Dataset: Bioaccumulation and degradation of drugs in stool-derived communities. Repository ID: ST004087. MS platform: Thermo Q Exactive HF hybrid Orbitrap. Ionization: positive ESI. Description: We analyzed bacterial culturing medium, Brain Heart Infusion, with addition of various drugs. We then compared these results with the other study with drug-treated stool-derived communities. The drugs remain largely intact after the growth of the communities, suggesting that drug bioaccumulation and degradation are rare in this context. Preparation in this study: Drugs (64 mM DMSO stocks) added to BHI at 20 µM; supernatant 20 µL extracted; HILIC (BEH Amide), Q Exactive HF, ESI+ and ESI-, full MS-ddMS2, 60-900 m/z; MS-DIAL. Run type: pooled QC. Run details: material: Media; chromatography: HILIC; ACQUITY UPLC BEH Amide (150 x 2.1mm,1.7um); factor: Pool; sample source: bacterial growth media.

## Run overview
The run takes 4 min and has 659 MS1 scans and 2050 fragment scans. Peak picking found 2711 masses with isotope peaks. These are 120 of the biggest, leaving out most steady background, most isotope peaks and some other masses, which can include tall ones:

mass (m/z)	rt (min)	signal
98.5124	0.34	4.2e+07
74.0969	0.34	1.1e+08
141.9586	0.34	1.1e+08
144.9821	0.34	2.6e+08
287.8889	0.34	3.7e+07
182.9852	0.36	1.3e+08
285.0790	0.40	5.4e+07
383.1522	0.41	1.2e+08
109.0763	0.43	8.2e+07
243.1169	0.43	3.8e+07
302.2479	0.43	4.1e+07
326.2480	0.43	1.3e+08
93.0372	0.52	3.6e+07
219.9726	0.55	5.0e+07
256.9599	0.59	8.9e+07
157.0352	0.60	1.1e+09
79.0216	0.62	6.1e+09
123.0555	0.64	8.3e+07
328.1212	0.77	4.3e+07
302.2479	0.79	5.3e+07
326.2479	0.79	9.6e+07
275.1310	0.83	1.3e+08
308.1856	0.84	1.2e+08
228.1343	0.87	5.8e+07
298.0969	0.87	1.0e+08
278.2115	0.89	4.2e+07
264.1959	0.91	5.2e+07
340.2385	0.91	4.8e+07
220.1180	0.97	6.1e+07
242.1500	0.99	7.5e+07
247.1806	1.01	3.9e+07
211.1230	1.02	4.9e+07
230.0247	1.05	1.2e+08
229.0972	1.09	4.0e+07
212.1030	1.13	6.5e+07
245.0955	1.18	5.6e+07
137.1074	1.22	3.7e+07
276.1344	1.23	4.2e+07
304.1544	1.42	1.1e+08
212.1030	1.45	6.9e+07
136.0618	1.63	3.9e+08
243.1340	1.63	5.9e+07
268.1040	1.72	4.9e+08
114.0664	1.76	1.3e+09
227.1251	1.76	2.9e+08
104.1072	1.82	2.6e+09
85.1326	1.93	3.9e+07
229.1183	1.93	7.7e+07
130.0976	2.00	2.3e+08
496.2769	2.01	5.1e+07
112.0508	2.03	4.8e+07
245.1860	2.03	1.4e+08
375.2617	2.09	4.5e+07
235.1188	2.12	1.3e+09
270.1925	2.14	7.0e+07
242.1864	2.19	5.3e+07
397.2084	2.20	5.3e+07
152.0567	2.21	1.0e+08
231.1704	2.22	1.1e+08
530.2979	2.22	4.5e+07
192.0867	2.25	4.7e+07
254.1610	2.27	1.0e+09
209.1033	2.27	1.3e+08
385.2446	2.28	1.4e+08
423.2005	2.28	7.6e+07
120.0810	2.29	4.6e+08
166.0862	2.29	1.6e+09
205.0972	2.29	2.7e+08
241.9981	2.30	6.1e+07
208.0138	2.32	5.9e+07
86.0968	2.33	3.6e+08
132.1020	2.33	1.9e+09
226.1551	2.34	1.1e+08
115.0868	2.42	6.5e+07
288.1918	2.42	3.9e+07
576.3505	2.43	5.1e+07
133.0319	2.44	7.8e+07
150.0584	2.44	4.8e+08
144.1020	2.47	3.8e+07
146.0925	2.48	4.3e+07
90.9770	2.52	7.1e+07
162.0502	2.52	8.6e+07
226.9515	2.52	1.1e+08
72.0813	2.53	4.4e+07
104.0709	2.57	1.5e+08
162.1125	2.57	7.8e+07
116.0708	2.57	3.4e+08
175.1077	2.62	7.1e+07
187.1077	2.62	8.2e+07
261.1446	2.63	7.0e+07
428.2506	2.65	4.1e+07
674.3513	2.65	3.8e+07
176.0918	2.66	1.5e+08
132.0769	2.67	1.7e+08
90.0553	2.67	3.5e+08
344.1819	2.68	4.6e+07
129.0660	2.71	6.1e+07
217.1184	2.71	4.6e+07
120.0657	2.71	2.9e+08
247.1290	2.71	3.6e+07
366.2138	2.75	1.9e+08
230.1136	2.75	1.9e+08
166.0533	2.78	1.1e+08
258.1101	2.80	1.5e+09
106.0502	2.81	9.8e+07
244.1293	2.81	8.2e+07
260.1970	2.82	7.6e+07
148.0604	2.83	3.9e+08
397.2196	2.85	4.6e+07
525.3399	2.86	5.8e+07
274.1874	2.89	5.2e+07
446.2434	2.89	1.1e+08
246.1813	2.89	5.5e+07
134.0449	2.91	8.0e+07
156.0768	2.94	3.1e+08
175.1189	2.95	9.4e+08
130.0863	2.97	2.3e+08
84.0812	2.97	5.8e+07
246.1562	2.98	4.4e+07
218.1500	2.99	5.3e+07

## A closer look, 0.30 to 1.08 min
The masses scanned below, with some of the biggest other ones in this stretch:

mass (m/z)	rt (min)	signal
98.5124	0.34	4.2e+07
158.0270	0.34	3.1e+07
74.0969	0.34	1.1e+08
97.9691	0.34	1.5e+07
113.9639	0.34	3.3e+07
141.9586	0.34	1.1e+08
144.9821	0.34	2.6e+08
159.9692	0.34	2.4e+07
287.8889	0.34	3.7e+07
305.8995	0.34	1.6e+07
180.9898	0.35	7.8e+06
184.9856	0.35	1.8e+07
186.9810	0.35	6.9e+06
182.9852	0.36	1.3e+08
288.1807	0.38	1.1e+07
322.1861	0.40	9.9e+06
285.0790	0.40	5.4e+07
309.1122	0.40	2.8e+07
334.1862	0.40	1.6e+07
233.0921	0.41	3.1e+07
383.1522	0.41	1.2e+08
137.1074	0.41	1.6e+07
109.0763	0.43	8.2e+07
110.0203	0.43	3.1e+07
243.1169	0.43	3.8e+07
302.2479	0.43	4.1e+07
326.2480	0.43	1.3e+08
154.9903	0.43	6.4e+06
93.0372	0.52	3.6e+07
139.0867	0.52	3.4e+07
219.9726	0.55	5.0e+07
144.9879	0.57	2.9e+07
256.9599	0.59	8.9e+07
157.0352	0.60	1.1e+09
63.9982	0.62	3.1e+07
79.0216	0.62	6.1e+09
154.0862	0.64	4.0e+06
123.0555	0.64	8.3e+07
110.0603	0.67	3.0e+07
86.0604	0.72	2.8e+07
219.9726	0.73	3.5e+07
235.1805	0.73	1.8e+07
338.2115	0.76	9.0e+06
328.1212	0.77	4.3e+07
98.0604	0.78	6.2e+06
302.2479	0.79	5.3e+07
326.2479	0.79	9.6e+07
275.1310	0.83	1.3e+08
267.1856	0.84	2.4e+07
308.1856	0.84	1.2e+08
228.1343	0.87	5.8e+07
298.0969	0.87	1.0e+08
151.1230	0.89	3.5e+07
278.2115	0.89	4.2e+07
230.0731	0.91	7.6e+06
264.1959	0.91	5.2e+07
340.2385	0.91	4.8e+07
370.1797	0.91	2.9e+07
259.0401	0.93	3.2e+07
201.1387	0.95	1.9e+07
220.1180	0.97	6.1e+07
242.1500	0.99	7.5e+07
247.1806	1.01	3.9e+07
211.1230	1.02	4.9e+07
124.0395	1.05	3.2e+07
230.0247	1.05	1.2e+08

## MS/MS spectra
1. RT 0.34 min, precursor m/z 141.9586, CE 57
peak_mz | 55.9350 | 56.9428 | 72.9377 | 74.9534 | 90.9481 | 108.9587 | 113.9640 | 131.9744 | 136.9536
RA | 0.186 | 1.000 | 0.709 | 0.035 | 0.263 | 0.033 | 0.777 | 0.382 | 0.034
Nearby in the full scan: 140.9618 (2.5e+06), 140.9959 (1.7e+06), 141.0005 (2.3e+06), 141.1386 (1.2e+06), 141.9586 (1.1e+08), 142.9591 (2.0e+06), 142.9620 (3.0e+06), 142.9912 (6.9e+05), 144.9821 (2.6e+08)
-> Reads as inorganic or metal-containing ion.

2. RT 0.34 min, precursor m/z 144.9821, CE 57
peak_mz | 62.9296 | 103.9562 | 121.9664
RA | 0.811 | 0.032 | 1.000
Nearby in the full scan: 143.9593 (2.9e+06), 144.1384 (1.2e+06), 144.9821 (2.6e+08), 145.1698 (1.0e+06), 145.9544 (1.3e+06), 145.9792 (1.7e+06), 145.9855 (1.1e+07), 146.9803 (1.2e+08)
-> Reads as inorganic or metal-containing ion.

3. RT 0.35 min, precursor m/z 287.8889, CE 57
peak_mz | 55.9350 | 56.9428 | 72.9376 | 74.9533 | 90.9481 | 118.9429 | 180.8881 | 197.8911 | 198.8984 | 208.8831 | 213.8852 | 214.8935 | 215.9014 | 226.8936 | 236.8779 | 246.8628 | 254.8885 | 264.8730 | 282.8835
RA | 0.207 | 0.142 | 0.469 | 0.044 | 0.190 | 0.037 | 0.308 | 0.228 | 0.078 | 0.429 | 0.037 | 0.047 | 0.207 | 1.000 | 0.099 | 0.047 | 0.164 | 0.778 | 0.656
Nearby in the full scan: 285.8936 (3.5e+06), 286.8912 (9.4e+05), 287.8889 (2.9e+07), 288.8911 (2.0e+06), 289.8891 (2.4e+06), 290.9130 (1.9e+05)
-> Reads as inorganic or metal-containing ion.

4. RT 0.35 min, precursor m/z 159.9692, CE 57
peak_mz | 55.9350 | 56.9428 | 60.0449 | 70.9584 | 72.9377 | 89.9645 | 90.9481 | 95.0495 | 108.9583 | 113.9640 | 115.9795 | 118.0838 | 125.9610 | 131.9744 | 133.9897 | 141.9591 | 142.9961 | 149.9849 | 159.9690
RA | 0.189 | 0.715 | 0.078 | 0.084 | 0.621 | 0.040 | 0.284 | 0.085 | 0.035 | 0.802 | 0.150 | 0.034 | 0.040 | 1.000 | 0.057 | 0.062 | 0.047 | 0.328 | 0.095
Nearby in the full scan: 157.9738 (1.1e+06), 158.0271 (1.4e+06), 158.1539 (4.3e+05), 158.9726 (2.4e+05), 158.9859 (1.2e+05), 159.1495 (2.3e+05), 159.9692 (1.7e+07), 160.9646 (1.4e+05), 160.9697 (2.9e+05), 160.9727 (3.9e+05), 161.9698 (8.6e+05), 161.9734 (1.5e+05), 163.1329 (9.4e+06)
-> Reads as inorganic or metal-containing ion.

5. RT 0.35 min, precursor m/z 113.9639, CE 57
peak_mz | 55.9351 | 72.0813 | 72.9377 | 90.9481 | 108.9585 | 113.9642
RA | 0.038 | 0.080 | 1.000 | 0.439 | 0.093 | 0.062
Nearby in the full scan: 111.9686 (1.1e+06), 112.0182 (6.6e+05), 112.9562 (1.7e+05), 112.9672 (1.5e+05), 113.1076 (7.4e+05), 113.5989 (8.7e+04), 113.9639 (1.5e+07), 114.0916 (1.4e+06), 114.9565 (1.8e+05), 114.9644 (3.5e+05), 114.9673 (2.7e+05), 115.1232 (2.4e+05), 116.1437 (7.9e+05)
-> Probably not a sample metabolite as such: iron adduct ion, FeC2H4NO+.

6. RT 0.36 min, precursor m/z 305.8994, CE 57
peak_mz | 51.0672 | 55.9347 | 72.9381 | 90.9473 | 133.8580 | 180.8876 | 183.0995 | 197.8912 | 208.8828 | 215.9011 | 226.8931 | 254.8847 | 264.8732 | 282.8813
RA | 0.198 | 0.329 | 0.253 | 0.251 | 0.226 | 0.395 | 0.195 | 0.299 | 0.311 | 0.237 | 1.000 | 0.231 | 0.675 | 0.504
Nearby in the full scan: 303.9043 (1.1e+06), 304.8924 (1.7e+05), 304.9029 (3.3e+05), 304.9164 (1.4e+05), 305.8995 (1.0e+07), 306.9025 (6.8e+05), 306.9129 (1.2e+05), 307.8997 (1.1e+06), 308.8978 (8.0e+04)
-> Reads as inorganic or metal-containing ion.

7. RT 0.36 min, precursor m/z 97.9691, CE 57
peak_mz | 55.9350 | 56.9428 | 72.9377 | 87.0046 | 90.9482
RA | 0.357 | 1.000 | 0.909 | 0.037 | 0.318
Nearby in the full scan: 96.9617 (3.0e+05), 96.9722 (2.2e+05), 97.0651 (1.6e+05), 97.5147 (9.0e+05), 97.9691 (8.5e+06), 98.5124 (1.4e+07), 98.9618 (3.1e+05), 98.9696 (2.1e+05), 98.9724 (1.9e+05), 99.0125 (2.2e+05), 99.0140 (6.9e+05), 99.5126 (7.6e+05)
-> Reads as inorganic or metal-containing ion.

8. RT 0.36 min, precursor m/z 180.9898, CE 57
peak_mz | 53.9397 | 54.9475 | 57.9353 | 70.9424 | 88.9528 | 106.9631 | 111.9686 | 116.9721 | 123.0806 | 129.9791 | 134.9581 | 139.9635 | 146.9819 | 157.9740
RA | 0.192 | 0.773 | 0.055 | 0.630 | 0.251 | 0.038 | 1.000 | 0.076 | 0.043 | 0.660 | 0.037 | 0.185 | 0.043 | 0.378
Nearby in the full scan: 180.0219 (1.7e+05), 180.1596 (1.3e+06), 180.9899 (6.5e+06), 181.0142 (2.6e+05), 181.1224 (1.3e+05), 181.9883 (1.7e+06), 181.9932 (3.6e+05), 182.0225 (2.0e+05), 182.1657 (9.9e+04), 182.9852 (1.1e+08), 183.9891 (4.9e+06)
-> Reads as inorganic or metal-containing ion.

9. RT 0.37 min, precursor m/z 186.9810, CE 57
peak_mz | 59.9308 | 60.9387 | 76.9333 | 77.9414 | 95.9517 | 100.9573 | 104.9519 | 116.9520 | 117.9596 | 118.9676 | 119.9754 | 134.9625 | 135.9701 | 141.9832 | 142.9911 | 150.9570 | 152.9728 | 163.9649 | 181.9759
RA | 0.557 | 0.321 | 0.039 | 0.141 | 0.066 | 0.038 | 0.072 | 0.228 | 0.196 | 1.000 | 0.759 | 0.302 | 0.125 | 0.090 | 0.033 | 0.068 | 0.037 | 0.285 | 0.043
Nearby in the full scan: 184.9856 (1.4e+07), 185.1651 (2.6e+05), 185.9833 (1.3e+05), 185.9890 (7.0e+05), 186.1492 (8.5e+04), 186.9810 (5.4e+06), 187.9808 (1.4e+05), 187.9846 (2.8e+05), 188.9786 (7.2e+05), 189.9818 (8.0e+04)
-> Reads as inorganic or metal-containing ion.

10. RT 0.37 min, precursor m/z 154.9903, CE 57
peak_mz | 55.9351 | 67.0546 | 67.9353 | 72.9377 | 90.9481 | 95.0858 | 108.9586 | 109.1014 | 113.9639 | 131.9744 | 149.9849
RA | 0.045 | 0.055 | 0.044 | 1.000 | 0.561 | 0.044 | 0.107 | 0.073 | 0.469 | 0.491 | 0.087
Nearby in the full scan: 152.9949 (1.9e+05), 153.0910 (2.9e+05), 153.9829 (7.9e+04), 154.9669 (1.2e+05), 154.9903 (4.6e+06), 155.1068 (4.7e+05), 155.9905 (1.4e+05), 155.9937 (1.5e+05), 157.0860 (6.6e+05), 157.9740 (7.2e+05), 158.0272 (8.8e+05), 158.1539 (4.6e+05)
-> Reads as inorganic or metal-containing ion.

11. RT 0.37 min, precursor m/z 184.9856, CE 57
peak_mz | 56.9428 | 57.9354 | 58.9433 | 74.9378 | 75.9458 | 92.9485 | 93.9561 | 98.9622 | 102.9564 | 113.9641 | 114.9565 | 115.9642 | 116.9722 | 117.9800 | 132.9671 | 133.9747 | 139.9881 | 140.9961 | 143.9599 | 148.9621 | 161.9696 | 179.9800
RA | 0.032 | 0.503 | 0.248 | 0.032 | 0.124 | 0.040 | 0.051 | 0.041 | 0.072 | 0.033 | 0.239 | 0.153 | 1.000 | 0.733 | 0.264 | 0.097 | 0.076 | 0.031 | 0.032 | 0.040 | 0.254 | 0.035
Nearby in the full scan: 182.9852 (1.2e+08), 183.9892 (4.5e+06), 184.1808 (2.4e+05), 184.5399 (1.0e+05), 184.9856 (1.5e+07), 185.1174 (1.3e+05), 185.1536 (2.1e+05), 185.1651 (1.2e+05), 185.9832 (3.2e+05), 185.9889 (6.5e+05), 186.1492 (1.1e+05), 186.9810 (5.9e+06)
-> Reads as inorganic or metal-containing ion.

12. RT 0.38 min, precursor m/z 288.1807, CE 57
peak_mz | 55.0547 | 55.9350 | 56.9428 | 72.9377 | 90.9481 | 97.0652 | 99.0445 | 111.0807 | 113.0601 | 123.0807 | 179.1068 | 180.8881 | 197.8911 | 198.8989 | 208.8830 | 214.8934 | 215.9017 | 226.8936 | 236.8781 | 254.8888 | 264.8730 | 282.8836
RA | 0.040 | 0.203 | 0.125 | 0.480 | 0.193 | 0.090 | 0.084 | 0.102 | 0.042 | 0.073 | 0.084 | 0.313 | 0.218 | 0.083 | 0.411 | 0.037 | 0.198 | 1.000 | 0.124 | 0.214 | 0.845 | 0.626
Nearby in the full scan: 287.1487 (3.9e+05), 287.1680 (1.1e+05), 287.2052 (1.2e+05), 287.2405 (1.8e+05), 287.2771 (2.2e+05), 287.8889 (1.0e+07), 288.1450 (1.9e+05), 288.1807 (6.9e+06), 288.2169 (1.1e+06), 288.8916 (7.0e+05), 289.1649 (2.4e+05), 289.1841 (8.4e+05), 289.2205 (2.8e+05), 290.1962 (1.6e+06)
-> Best ion formula, uncertain: C14H26NO5+. Much of the strong signal is not assigned to this ion. The spectrum may be mixed.

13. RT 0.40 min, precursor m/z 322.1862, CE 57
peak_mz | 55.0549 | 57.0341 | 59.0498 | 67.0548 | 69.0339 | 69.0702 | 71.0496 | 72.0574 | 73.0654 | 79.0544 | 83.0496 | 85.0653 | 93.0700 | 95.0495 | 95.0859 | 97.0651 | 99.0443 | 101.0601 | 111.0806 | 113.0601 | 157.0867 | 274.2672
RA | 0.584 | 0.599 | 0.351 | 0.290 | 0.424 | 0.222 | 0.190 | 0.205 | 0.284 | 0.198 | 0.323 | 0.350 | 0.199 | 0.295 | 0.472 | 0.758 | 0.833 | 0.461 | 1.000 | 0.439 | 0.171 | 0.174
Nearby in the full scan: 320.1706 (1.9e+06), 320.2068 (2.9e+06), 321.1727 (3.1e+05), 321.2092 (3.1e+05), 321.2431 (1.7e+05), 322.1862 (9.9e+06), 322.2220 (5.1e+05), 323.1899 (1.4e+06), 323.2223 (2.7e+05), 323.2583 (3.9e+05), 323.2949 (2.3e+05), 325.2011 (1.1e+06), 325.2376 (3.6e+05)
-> Ion C14H28NO7+, likely [M+NH4]+ of C14H24O7; structure open.
Fragment ions:
- 157.0867 C8H13O3+
- 113.0601 C6H9O2+
- 111.0806 C7H11O+
- 101.0601 C5H9O2+
- 99.0443 C5H7O2+
- 97.0651 C6H9O+
- 95.0859 C7H11+
- 95.0495 C6H7O+
- 93.0700 C7H9+
- 85.0653 C5H9O+
- 83.0496 C5H7O+
- 79.0544 C6H7+
- 73.0654 C4H9O+
- 71.0496 C4H7O+
- 69.0702 C5H9+
- 69.0339 C4H5O+
- 67.0548 C5H7+
- 59.0498 C3H7O+
- 57.0341 C3H5O+
- 55.0549 C4H7+

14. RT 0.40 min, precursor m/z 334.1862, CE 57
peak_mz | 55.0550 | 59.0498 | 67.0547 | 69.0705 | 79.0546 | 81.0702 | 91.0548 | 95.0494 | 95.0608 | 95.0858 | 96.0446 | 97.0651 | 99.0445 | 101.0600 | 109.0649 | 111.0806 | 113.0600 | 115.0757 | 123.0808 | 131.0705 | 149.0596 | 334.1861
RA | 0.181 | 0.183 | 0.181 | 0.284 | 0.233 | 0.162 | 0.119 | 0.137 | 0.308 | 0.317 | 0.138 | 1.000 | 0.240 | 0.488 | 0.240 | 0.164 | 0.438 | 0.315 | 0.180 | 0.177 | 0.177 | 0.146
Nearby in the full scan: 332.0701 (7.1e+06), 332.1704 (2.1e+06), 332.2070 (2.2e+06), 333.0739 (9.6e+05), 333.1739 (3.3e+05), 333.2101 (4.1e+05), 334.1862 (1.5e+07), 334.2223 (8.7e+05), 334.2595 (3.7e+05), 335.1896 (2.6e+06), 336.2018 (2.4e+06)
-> Ion C15H28NO7+, likely [M+NH4]+ of C15H24O7; structure open.
Ranked candidates for C15H24O7 [M+NH4]+:
- 11% CC1(C)OCC(C2OC(C)(C)OC2C2OC(C)(C)OC2=O)O1
- 89% something else
Fragment ions:
- 334.1861 precursor
- 149.0596 C9H9O2+
- 131.0705 C6H11O3+
- 123.0808 C8H11O+
- 115.0757 C6H11O2+
- 113.0600 C6H9O2+
- 111.0806 C7H11O+
- 109.0649 C7H9O+
- 101.0600 C5H9O2+
- 99.0445 C5H7O2+
- 97.0651 C6H9O+
- 95.0858 C7H11+
- 95.0494 C6H7O+
- 91.0548 C7H7+
- 81.0702 C6H9+
- 79.0546 C6H7+
- 69.0705 C5H9+
- 67.0547 C5H7+
- 59.0498 C3H7O+
- 55.0550 C4H7+

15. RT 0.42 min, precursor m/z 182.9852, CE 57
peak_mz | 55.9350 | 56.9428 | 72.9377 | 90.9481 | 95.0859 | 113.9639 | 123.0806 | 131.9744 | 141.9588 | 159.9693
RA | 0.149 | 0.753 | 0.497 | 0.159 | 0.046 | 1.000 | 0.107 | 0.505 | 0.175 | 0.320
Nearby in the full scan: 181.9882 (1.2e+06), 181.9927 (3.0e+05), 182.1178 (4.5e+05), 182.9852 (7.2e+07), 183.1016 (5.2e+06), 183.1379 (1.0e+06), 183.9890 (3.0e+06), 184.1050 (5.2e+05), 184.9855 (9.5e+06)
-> Reads as inorganic or metal-containing ion. This scan alone may not settle the call.

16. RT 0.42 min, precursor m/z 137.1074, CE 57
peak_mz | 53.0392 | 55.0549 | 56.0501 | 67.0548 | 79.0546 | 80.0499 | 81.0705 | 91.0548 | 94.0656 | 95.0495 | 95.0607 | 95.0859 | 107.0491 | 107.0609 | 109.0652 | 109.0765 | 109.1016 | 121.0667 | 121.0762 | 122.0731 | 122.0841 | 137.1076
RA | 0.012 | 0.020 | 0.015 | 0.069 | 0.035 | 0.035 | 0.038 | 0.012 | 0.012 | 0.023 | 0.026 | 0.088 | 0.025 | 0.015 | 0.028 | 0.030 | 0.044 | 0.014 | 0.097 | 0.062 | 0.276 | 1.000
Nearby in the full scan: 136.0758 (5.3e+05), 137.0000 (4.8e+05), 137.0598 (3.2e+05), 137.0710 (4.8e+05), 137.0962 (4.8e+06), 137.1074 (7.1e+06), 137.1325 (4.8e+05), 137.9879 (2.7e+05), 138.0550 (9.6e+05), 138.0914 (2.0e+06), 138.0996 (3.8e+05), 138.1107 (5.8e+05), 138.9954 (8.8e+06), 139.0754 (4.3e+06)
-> Ion C8H13N2+, likely [M+H]+ of C8H12N2; structure open. Likely class: Diazines.
Ranked candidates for C8H12N2 [M+H]+:
- 9% 2-ethyl-3,5-dimethylpyrazine, CCc1ncc(C)nc1C
- 6% 2,6-Diethylpyrazine, CCc1cncc(CC)n1
- 6% 3-Ethyl-2,5-dimethylpyrazine, CCc1nc(C)cnc1C
- 4% 2,3-Diethylpyrazine, CCc1nccnc1CC
- 4% 5-Ethyl-2,3-dimethylpyrazine, CCc1cnc(C)c(C)n1
- 71% something else
Fragment ions:
- 137.1076 precursor
- 122.0841 C7H10N2+•
- 121.0762 C7H9N2+ (loss of CH4)
- 109.0765 C6H9N2+ (loss of C2H4)
- 107.0609 C6H7N2+ (loss of C2H6)
- 95.0859 C7H11+ (loss of CH2N2)
- 95.0607 C5H7N2+ (loss of C3H6)
- 94.0656 C6H8N+ (loss of C2H5N)
- 91.0548 C7H7+ (loss of CH6N2)
- 81.0705 C6H9+ (loss of C2H4N2)
- 80.0499 C5H6N+ (loss of C3H7N)
- 79.0546 C6H7+ (loss of C2H6N2)
- 67.0548 C5H7+ (loss of C3H6N2)
- 56.0501 C3H6N+ (loss of C5H7N)
- 55.0549 C4H7+ (loss of C4H6N2)
- 53.0392 C4H5+ (loss of C4H8N2)

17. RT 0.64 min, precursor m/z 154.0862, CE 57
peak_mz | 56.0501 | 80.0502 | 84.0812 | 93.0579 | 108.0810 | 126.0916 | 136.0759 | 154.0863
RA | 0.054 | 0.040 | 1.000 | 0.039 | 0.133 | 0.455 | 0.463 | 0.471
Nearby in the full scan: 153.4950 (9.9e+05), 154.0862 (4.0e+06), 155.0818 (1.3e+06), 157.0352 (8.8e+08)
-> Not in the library, but it fragments like 1-acetylpiperidine-2-carboxylic acid (CC(=O)N1CCCCC1C(=O)O) offset by -18.0106 = -H2O. Ion formula C8H12NO2+. The scaffold is a hypothesis.
Fragment ions:
- 154.0863 precursor
- 136.0759 C8H10NO+ (loss of H2O)
- 126.0916 C7H12NO+ (loss of CO)
- 108.0810 C7H10N+ (loss of CH2O2)
- 84.0812 C5H10N+ (loss of C3H2O2)
- 56.0501 C3H6N+ (loss of C5H6O2)

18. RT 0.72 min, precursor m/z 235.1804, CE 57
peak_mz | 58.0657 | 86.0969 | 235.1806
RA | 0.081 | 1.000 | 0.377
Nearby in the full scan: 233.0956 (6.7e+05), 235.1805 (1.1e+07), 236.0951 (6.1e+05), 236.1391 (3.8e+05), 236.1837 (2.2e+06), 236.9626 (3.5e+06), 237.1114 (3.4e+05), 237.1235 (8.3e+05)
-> Ion C14H23N2O+, likely [M+H]+ of C14H22N2O; structure open.
Fragment ions:
- 235.1806 precursor
- 86.0969 C5H12N+
- 58.0657 C3H8N+

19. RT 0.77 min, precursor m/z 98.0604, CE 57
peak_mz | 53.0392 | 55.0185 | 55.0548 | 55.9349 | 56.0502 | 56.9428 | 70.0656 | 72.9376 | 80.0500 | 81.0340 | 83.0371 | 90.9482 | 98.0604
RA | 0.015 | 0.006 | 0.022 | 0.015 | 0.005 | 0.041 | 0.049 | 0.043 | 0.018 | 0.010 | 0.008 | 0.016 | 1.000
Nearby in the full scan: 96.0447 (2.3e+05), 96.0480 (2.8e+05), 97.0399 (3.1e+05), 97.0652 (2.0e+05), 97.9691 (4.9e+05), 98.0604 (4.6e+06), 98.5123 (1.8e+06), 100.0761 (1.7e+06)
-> Composition C5H8NO+; not identified further.
Fragment ions:
- 98.0604 precursor
- 81.0340 C5H5O+ (loss of NH3)
- 80.0500 C5H6N+ (loss of H2O)
- 70.0656 C4H8N+ (loss of CO)
- 56.0502 C3H6N+ (loss of C2H2O)
- 55.0548 C4H7+ (loss of HNCO)
- 55.0185 C3H3O+ (loss of C2H5N)
- 53.0392 C4H5+ (loss of CH3NO)

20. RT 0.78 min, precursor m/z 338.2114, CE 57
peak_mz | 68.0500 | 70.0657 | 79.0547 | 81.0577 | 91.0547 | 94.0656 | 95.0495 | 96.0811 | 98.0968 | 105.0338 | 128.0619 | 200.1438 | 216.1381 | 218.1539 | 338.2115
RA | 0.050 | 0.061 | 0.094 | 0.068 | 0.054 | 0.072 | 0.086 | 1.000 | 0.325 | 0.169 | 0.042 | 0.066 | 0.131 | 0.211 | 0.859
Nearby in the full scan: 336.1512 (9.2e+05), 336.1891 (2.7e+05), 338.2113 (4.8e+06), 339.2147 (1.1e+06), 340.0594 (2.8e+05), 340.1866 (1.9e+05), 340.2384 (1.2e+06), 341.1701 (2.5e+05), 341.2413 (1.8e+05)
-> Level 2: lobeline | C22H27NO2 | [M+H]+ | CN1C(CC(=O)c2ccccc2)CCCC1CC(O)c1ccccc1. Class: Organooxygen compounds.
Fragment ions:
- 338.2115 precursor
- 218.1539 C14H20NO+
- 216.1381 C14H18NO+
- 200.1438 C14H18N+
- 105.0338 C7H5O+ benzoyl
- 98.0968 C6H12N+
- 96.0811 C6H10N+
- 95.0495 C6H7O+
- 94.0656 C6H8N+
- 91.0547 C7H7+ benzyl/tropylium
- 79.0547 C6H7+ (*c1ccccc1)
- 70.0657 C4H8N+
- 68.0500 C4H6N+

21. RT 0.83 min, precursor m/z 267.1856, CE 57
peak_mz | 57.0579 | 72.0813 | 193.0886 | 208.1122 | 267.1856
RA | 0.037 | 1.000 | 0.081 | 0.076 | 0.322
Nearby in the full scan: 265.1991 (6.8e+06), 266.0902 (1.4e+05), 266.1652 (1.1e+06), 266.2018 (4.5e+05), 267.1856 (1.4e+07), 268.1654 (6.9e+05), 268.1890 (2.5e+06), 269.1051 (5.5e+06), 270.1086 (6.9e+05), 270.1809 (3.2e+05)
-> C18H22N2, seen as [M+H]+. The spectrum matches desipramine, CNCCCN1c2ccccc2CCc2ccccc21 (MSI level 2). Class: Organoheterocyclic compounds > Benzazepines.
Fragment ions:
- 267.1856 precursor
- 208.1122 C15H14N+ (*CN1c2ccccc2CCc2ccccc21)
- 72.0813 C4H10N+ (*CCCNC)

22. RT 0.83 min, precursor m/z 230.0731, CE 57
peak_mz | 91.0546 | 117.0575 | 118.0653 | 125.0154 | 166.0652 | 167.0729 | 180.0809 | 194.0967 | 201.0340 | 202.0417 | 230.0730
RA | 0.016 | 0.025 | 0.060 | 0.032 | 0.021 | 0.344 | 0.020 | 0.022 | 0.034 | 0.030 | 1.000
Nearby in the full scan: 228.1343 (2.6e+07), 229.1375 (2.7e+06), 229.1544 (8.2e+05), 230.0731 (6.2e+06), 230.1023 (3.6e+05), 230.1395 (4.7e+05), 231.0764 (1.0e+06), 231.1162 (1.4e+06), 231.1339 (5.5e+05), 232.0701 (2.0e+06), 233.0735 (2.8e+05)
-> Composition C14H13ClN+; not identified further.
Fragment ions:
- 230.0730 precursor
- 202.0417 C12H9ClN+ (loss of C2H4)
- 194.0967 C14H12N+ (loss of HCl)
- 180.0809 C13H10N+ (loss of CH3Cl)
- 167.0729 C12H9N+•
- 166.0652 C12H8N+ (loss of C2H5Cl)
- 125.0154 C7H6Cl+
- 118.0653 C8H8N+
- 91.0546 C7H7+

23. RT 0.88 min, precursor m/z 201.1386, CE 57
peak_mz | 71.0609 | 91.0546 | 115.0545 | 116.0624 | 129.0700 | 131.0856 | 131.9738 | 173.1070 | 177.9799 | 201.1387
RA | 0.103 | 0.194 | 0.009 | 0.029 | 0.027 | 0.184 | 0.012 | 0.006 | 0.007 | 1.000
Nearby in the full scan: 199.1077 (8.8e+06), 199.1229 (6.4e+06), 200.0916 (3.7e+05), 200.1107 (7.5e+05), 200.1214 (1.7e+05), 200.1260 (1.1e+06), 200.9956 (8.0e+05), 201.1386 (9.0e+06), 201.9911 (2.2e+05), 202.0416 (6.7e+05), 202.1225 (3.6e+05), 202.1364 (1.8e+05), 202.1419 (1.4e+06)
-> Composition C13H17N2+; not identified further. Likely class: Tetralins. May be an in-source fragment.
Fragment ions:
- 201.1387 precursor
- 131.0856 C10H11+ (loss of C3H6N2)
- 129.0700 C10H9+ (loss of C3H8N2)
- 116.0624 C9H8+•
- 115.0545 C9H7+ (loss of C4H10N2)
- 91.0546 C7H7+
- 71.0609 C3H7N2+

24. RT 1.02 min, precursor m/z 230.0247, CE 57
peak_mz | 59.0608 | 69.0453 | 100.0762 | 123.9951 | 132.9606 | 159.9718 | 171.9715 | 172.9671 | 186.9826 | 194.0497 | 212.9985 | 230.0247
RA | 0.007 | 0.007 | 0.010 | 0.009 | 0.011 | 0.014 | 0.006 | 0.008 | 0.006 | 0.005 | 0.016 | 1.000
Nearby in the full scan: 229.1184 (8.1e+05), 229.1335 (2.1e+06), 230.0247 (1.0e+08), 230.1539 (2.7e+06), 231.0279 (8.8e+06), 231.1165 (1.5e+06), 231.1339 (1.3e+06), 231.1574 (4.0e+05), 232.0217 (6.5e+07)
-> [M+H]+ of C9H9Cl2N3. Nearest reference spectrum clonidine, Clc1cccc(Cl)c1NC1=NCCN1; the fit is partial, so an isomer is as likely. Compound class: Benzenoids > Benzene and substituted derivatives.
Fragment ions:
- 230.0247 precursor
- 212.9985 C9H7Cl2N2+ (loss of NH3)
- 186.9826 C7H5Cl2N2+ (loss of C2H5N)
- 172.9671 C6H3Cl2N2+ (loss of C3H7N)
- 171.9715 C7H4Cl2N+ (loss of C2H6N2)
- 159.9718 C6H4Cl2N+ (loss of C3H6N2)
- 132.9606 C5H3Cl2+ (loss of C4H7N3)
- 123.9951 C6H3ClN+
- 69.0453 C3H5N2+
- 59.0608 C2H7N2+

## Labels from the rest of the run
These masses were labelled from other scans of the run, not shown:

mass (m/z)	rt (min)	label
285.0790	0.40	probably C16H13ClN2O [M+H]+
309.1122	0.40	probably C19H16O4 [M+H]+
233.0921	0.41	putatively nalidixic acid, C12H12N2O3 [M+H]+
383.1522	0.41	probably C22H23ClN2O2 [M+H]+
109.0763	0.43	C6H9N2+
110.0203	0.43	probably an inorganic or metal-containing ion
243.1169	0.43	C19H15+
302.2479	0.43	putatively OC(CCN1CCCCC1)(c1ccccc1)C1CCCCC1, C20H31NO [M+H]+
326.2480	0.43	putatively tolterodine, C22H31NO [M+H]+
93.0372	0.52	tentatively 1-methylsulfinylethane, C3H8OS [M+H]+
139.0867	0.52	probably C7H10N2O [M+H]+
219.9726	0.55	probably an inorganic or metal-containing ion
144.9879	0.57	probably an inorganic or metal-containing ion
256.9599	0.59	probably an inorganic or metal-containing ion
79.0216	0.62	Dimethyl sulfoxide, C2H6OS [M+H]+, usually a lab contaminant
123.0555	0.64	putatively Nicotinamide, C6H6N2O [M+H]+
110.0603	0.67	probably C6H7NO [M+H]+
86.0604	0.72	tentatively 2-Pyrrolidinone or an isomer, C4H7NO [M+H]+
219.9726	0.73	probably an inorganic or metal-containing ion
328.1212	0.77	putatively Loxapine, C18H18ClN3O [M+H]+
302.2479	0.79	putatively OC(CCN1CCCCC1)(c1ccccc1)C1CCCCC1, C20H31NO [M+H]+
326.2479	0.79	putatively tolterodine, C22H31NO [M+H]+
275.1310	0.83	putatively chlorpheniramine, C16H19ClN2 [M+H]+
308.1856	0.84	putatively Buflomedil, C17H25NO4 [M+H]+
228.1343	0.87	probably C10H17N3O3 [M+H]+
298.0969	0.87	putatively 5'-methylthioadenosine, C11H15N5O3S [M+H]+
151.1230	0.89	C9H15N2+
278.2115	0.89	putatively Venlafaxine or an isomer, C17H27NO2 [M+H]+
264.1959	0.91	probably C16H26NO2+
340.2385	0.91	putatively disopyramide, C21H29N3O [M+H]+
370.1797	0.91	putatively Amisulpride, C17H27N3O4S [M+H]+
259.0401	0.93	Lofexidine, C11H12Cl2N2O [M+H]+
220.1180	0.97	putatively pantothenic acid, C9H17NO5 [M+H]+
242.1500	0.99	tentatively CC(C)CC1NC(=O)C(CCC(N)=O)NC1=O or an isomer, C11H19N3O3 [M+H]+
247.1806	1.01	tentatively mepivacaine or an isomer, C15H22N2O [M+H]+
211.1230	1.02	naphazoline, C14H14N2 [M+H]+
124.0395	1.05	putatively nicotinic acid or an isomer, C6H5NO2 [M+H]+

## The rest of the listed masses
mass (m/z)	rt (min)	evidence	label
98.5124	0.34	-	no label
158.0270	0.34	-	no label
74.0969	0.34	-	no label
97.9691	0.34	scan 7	probably an inorganic or metal-containing ion
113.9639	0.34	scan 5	probably an iron adduct ion
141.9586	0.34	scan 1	probably an inorganic or metal-containing ion
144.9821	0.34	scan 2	probably an inorganic or metal-containing ion
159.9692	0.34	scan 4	probably an inorganic or metal-containing ion
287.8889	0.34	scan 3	probably an inorganic or metal-containing ion
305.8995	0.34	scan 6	probably an inorganic or metal-containing ion
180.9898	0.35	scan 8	probably an inorganic or metal-containing ion
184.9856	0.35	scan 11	probably an inorganic or metal-containing ion
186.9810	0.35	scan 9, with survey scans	probably an isotope peak of 184.9856
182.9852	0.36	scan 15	probably an inorganic or metal-containing ion
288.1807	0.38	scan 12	tentatively C14H26NO5+ (the spectrum may be mixed), in a PEG-type series, so probably a contaminant
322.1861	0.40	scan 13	probably C14H24O7 [M+NH4]+, in a PEG-type series, so probably a contaminant
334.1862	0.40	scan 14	probably C15H24O7 [M+NH4]+
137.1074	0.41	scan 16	probably C8H12N2 [M+H]+
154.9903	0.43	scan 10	probably an inorganic or metal-containing ion
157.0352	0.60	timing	probably [2M+H]+ of the molecule that gives 79.0216 (Dimethyl sulfoxide), usually a lab contaminant
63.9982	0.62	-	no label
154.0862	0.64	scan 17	C8H12NO2+
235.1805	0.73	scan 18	probably C14H22N2O [M+H]+
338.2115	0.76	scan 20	putatively lobeline, C22H27NO2 [M+H]+
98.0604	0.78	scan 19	C5H8NO+
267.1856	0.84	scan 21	putatively desipramine, C18H22N2 [M+H]+
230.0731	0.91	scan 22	C14H13ClN+
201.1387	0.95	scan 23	C13H17N2+
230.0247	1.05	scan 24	tentatively clonidine or an isomer, C9H9Cl2N3 [M+H]+

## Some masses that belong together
- At 0.62 min, 2 masses probably come from one molecule, Dimethyl sulfoxide (C2H6OS), usually a lab contaminant: 79.0216 [M+H]+ and 157.0352 [2M+H]+.